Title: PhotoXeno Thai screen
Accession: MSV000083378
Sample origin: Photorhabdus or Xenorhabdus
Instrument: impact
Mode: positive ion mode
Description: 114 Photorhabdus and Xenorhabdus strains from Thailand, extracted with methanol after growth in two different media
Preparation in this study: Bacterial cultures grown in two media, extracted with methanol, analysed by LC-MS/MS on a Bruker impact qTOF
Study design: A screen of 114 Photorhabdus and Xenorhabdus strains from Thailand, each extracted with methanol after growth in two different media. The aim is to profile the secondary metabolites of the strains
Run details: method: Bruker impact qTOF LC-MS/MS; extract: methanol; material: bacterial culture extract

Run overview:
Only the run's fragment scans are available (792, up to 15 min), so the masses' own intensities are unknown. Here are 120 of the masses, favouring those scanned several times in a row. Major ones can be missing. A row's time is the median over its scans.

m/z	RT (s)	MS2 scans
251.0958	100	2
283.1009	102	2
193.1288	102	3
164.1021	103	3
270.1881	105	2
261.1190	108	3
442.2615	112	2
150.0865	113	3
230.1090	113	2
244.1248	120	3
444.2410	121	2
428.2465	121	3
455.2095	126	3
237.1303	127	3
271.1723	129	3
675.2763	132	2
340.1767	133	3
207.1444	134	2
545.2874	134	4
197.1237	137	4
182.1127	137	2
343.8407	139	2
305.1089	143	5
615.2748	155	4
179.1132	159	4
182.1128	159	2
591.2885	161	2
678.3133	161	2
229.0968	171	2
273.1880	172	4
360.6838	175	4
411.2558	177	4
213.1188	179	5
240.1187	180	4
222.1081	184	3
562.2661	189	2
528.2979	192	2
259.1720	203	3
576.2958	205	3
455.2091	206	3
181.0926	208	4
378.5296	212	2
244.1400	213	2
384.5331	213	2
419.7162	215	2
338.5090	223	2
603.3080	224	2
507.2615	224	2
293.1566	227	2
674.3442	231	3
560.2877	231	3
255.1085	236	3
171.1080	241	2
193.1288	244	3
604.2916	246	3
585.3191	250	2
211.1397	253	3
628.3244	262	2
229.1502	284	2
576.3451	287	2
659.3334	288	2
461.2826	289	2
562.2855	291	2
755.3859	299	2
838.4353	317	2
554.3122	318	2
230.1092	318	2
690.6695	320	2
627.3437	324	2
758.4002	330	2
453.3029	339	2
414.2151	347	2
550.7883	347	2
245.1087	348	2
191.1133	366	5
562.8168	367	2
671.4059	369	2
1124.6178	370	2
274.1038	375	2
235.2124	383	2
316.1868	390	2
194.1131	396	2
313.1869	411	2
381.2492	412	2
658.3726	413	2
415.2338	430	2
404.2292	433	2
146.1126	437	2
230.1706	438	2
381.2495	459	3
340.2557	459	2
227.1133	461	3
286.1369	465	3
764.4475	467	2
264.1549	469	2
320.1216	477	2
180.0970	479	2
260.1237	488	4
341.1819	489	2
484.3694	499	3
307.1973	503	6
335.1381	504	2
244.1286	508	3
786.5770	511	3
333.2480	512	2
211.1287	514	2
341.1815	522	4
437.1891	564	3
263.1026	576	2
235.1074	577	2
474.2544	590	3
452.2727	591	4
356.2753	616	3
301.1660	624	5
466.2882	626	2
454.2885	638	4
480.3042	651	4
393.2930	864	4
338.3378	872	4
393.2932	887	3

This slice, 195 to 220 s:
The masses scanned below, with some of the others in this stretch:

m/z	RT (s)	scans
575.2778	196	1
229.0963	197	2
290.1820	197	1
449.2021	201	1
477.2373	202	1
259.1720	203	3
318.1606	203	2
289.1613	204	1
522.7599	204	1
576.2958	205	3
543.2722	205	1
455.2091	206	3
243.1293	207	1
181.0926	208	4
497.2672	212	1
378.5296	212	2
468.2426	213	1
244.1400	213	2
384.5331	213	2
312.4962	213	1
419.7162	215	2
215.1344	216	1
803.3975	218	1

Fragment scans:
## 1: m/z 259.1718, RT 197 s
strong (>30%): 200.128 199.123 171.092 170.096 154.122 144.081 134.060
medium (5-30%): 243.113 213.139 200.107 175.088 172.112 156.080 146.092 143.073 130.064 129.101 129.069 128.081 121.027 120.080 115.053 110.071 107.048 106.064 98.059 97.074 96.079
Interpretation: Ion C11H23N4O3+, likely [M+H]+ of C11H22N4O3; structure open. This scan alone may not settle the call.
Ranked candidates for C11H22N4O3 [M+H]+: CC(C)CC(NC(=O)CCCN=C(N)N)C(=O)O (in silico) 14% | something else 86%
Fragment ions: 96.079 C6H10N+ | 97.074 C5H9N2+ | 98.059 C5H8NO+ | 106.064 C7H8N+ | 107.048 C7H7O+ | 110.071 C5H8N3+ | 115.053 C9H7+ | 121.027 C7H5O2+ | 128.081 C5H10N3O+ | 129.101 C6H13N2O+ | 130.064 C9H8N+ | 134.060 C8H8NO+ | 144.081 C10H10N+ | 146.092 C5H12N3O2+ | 154.122 C9H16NO+ | 200.128 C10H18NO3+

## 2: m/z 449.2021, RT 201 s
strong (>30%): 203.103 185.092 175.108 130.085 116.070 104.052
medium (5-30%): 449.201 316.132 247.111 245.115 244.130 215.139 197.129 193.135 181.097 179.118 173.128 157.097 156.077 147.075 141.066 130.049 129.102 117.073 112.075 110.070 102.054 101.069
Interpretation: Tentatively CSCCC(NC(=O)C(NC(=O)C(N)C(C)O)C(C)O)C(=O)N1CCCC1C(=O)O or a related isomer (C18H32N4O7S, [M+H]+). Likely class: Carboxylic acids and derivatives.
Fragment ions: 101.069 C4H9N2O+ | 102.054 C4H8NO2+ | 104.052 C4H10NS+ | 110.070 C5H8N3+ | 112.075 C6H10NO+ | 116.070 C5H10NO2+ | 129.102 C6H13N2O+ | 130.049 C5H8NO3+ | 130.085 C6H12NO2+ | 141.066 C6H9N2O2+ | 147.075 C5H11N2O3+ | 157.097 C7H13N2O2+ | 173.128 C8H17N2O2+ | 175.108 C7H15N2O3+ | 179.118 C10H15N2O+ | 181.097 C9H13N2O2+ | 185.092 C8H13N2O3+ | 193.135 C8H21N2OS+ | 203.103 C8H15N2O4+ | 215.139 C10H19N2O3+ | 316.132 C13H22N3O4S+ | 449.201 C18H33N4O7S+ (precursor)

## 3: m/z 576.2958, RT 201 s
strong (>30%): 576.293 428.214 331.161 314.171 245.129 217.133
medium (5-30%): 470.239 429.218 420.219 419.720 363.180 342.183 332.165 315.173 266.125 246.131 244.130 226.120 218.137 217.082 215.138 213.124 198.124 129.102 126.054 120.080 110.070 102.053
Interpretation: Tentative composition C28H42N5O8+. This scan alone may not settle the call.
Fragment ions: 102.053 C4H8NO2+ | 110.070 C5H8N3+ | 126.054 C6H8NO2+ | 129.102 C6H13N2O+ | 198.124 C9H16N3O2+ | 215.138 C10H19N2O3+ | 217.133 C13H17N2O+ | 363.180 C20H27O6+ | 470.239 C24H32N5O5+ | 576.293 C28H42N5O8+ (precursor)

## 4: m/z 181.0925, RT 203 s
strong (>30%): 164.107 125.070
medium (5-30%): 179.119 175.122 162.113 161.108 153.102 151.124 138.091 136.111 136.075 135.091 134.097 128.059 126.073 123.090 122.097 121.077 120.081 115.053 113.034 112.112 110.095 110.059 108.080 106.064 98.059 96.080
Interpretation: Small ions: 122.097 C8H12N+. No formula scored well. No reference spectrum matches.

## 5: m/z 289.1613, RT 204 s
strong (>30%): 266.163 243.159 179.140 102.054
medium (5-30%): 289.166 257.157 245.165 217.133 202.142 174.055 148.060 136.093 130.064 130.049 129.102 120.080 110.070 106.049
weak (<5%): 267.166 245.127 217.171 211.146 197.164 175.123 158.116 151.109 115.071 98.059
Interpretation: Small ions: 102.054 C4H8NO2+. No formula scored well. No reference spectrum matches.

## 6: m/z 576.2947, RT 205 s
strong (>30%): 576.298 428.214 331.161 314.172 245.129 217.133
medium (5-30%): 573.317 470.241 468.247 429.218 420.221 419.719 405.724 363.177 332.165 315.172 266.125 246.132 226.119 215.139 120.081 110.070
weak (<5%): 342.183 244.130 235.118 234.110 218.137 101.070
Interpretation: Ion C28H42N5O8+, likely [M+H]+ of C28H41N5O8; structure open. This scan alone may not settle the call.
Fragment ions: 101.070 C4H9N2O+ | 110.070 C5H8N3+ | 217.133 C13H17N2O+ | 342.183 C12H28N3O8+ | 470.241 C24H32N5O5+ | 576.298 C28H42N5O8+ (precursor)

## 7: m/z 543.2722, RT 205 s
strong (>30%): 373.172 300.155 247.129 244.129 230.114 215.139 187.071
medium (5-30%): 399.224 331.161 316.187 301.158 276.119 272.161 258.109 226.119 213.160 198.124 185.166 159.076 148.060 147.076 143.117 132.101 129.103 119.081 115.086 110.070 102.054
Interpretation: Ion C23H39N6O9+, likely [M+H]+ of C23H38N6O9; structure open. This scan alone may not settle the call.
Fragment ions: 102.054 C4H8NO2+ | 110.070 C5H8N3+ | 115.086 C5H11N2O+ | 119.081 C4H11N2O2+ | 129.103 C6H13N2O+ | 132.101 C6H14NO2+ | 143.117 C7H15N2O+ | 147.076 C5H11N2O3+ | 159.076 C6H11N2O3+ | 185.166 C10H21N2O+ | 213.160 C11H21N2O2+ | 215.139 C10H19N2O3+

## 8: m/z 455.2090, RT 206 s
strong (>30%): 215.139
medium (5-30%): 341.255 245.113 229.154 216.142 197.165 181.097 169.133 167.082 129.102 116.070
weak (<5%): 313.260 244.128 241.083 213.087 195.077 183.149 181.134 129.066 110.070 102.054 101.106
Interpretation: Ion C20H31N4O8+, likely [M+H]+ of C20H30N4O8; structure open.
Ranked candidates for C20H30N4O8 [M+H]+: CC(C)C(NC(=O)C1CCCN1C(=O)C(CCC(=O)O)NC(=O)C1CCC(=O)N1)C(=O)O (in silico) 16% | something else 84%
Fragment ions: 102.054 C4H8NO2+ | 116.070 C5H10NO2+ | 129.102 C6H13N2O+ | 167.082 C8H11N2O2+ | 169.133 C9H17N2O+ | 181.097 C9H13N2O2+ | 183.149 C10H19N2O+ | 197.165 C11H21N2O+ | 215.139 C10H19N2O3+ | 229.154 C11H21N2O3+

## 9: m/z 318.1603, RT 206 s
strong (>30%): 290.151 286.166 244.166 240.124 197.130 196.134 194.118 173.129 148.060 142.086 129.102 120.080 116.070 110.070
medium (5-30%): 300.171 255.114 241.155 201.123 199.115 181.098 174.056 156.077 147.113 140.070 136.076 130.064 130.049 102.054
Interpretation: Tentative composition C13H24N3O6+. This spectrum alone may not be enough to confirm it.
Fragment ions: 102.054 C4H8NO2+ | 110.070 C5H8N3+ | 116.070 C5H10NO2+ | 129.102 C6H13N2O+ | 130.049 C5H8NO3+ | 130.064 C9H8N+ | 136.076 C8H10NO+ | 140.070 C7H10NO2+ | 142.086 C7H12NO2+ | 147.113 C6H15N2O2+ | 148.060 C5H10NO4+ | 173.129 C8H17N2O2+ | 174.056 C10H8NO2+ | 194.118 C11H16NO2+ | 196.134 C11H18NO2+ | 197.130 C10H17N2O2+ | 201.123 C9H17N2O3+ | 240.124 C12H18NO4+ | 241.155 C12H21N2O3+ | 244.166 C11H22N3O3+

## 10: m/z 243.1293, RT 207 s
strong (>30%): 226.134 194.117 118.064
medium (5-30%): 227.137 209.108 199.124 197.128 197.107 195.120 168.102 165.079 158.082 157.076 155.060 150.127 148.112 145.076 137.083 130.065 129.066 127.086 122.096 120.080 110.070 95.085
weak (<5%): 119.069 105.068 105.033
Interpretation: Tentative composition C11H19N2O4+. This scan alone may not settle the call.
Fragment ions: 95.085 C7H11+ | 105.033 C7H5O+ | 105.068 C8H9+ | 118.064 C8H8N+ | 122.096 C8H12N+ | 127.086 C6H11N2O+ | 129.066 C5H9N2O2+ | 130.065 C9H8N+ | 145.076 C9H9N2+ | 148.112 C10H14N+ | 150.127 C10H16N+ | 155.060 C10H7N2+ | 157.076 C10H9N2+ | 168.102 C9H14NO2+ | 197.128 C10H17N2O2+

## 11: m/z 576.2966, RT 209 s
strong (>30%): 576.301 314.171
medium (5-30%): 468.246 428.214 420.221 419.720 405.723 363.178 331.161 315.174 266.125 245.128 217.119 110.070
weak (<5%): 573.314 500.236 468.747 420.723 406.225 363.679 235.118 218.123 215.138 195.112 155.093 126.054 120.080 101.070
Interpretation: Ion C28H42N5O8+, likely [M+H]+ of C28H41N5O8; structure open.
Ranked candidates for C28H41N5O8 [M+H]+: CC(C)C(N)C(=O)NC(Cc1ccc(O)cc1)C(=O)N1CCCC1C(=O)N1CCCC1C(=O)NC(C(=O)O)C(C)O (in silico) 6% | CC(C)C(NC(=O)C(N)Cc1ccc(O)cc1)C(=O)N1CCCC1C(=O)N1CCCC1C(=O)NC(C(=O)O)C(C)O (in silico) 5% | something else 89%
Fragment ions: 110.070 C5H8N3+ | 155.093 C6H11N4O+ | 500.236 C26H34N3O7+ | 576.301 C28H42N5O8+ (precursor)

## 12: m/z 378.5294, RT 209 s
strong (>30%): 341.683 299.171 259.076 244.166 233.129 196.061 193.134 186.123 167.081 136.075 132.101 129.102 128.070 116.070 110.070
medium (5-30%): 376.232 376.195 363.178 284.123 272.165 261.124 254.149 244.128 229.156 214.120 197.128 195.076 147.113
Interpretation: Small ions: 116.070 C5H10NO2+. No formula scored well. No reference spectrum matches.

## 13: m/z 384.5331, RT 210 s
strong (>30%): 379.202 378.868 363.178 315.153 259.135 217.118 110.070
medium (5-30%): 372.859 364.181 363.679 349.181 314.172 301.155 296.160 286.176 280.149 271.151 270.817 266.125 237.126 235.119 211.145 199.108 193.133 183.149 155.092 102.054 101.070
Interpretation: Small ions: 102.054 C4H8NO2+, 101.070 C4H9N2O+. No formula scored well. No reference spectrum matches.

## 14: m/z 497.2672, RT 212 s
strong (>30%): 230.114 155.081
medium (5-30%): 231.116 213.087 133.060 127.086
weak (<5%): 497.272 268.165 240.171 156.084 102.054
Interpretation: Tentatively CCC(C)C(NC(=O)C1CCCN1C(=O)CN)C(=O)N1CCCC1C(=O)NC(CC(N)=O)C(=O)O or a related isomer (C22H36N6O7, [M+H]+). Likely class: Polypeptides.
Fragment ions: 127.086 C6H11N2O+ | 133.060 C4H9N2O3+ | 155.081 C7H11N2O2+ | 497.272 C22H37N6O7+ (precursor)

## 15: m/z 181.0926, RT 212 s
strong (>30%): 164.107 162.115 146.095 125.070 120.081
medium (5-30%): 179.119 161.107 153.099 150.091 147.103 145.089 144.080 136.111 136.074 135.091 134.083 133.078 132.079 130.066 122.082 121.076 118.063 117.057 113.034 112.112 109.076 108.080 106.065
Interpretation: Precursor loses CO to 153.099. Small ions: 112.112 C7H14N+. No formula scored well. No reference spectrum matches.

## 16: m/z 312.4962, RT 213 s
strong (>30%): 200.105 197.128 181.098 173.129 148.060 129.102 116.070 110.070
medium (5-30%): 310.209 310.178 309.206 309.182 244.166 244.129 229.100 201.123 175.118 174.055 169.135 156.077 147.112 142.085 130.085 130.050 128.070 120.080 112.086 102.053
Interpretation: Small ions: 102.053 C4H8NO2+. No formula scored well. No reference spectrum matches.

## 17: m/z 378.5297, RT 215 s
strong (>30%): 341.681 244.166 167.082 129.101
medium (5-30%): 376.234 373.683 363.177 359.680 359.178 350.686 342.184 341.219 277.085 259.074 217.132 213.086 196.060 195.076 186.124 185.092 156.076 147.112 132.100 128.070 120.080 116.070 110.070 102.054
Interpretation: Small ions: 116.070 C5H10NO2+, 102.054 C4H8NO2+. No formula scored well. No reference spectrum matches.

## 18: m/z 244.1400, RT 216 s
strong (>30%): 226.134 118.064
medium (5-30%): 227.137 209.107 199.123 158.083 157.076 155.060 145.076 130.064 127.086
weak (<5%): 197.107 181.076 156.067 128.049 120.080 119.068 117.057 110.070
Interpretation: Ranked ion formulas (unconfirmed): C14H18N3O+ 0.09. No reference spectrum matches.

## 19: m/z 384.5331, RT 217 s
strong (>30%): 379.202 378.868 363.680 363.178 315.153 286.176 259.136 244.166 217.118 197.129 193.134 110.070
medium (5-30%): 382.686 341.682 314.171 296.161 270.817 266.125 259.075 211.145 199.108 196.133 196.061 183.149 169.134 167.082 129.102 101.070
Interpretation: Small ions: 101.070 C4H9N2O+. No formula scored well. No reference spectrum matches.

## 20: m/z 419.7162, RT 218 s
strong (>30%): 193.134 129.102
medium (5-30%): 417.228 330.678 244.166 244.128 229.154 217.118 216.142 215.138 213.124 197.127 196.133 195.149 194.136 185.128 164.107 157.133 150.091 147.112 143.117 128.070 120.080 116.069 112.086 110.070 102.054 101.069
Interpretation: Small ions: 116.069 C5H10NO2+, 102.054 C4H8NO2+, 101.069 C4H9N2O+. No formula scored well. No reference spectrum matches.

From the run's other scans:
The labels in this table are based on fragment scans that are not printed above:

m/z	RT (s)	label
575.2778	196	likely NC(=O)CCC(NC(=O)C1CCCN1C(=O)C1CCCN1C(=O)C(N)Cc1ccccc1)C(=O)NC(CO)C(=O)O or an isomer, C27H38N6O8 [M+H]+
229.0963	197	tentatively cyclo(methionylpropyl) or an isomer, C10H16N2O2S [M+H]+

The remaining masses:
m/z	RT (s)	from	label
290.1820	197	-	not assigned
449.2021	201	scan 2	tentatively CSCCC(NC(=O)C(NC(=O)C(N)C(C)O)C(C)O)C(=O)N1CCCC1C(=O)O or an isomer, C18H32N4O7S [M+H]+
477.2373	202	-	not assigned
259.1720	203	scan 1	probably C11H22N4O3 [M+H]+
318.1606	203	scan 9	tentatively C13H24N3O6+
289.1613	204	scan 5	not assigned
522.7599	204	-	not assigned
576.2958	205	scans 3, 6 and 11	probably C28H41N5O8 [M+H]+
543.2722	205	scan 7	probably C23H38N6O9 [M+H]+
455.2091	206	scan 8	probably C20H30N4O8 [M+H]+
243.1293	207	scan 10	tentatively C11H19N2O4+
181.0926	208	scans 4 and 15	not assigned
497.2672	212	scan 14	tentatively CCC(C)C(NC(=O)C1CCCN1C(=O)CN)C(=O)N1CCCC1C(=O)NC(CC(N)=O)C(=O)O or an isomer, C22H36N6O7 [M+H]+
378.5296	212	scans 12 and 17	not assigned
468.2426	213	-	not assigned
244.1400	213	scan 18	not assigned
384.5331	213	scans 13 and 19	not assigned
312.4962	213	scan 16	not assigned
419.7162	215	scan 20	not assigned
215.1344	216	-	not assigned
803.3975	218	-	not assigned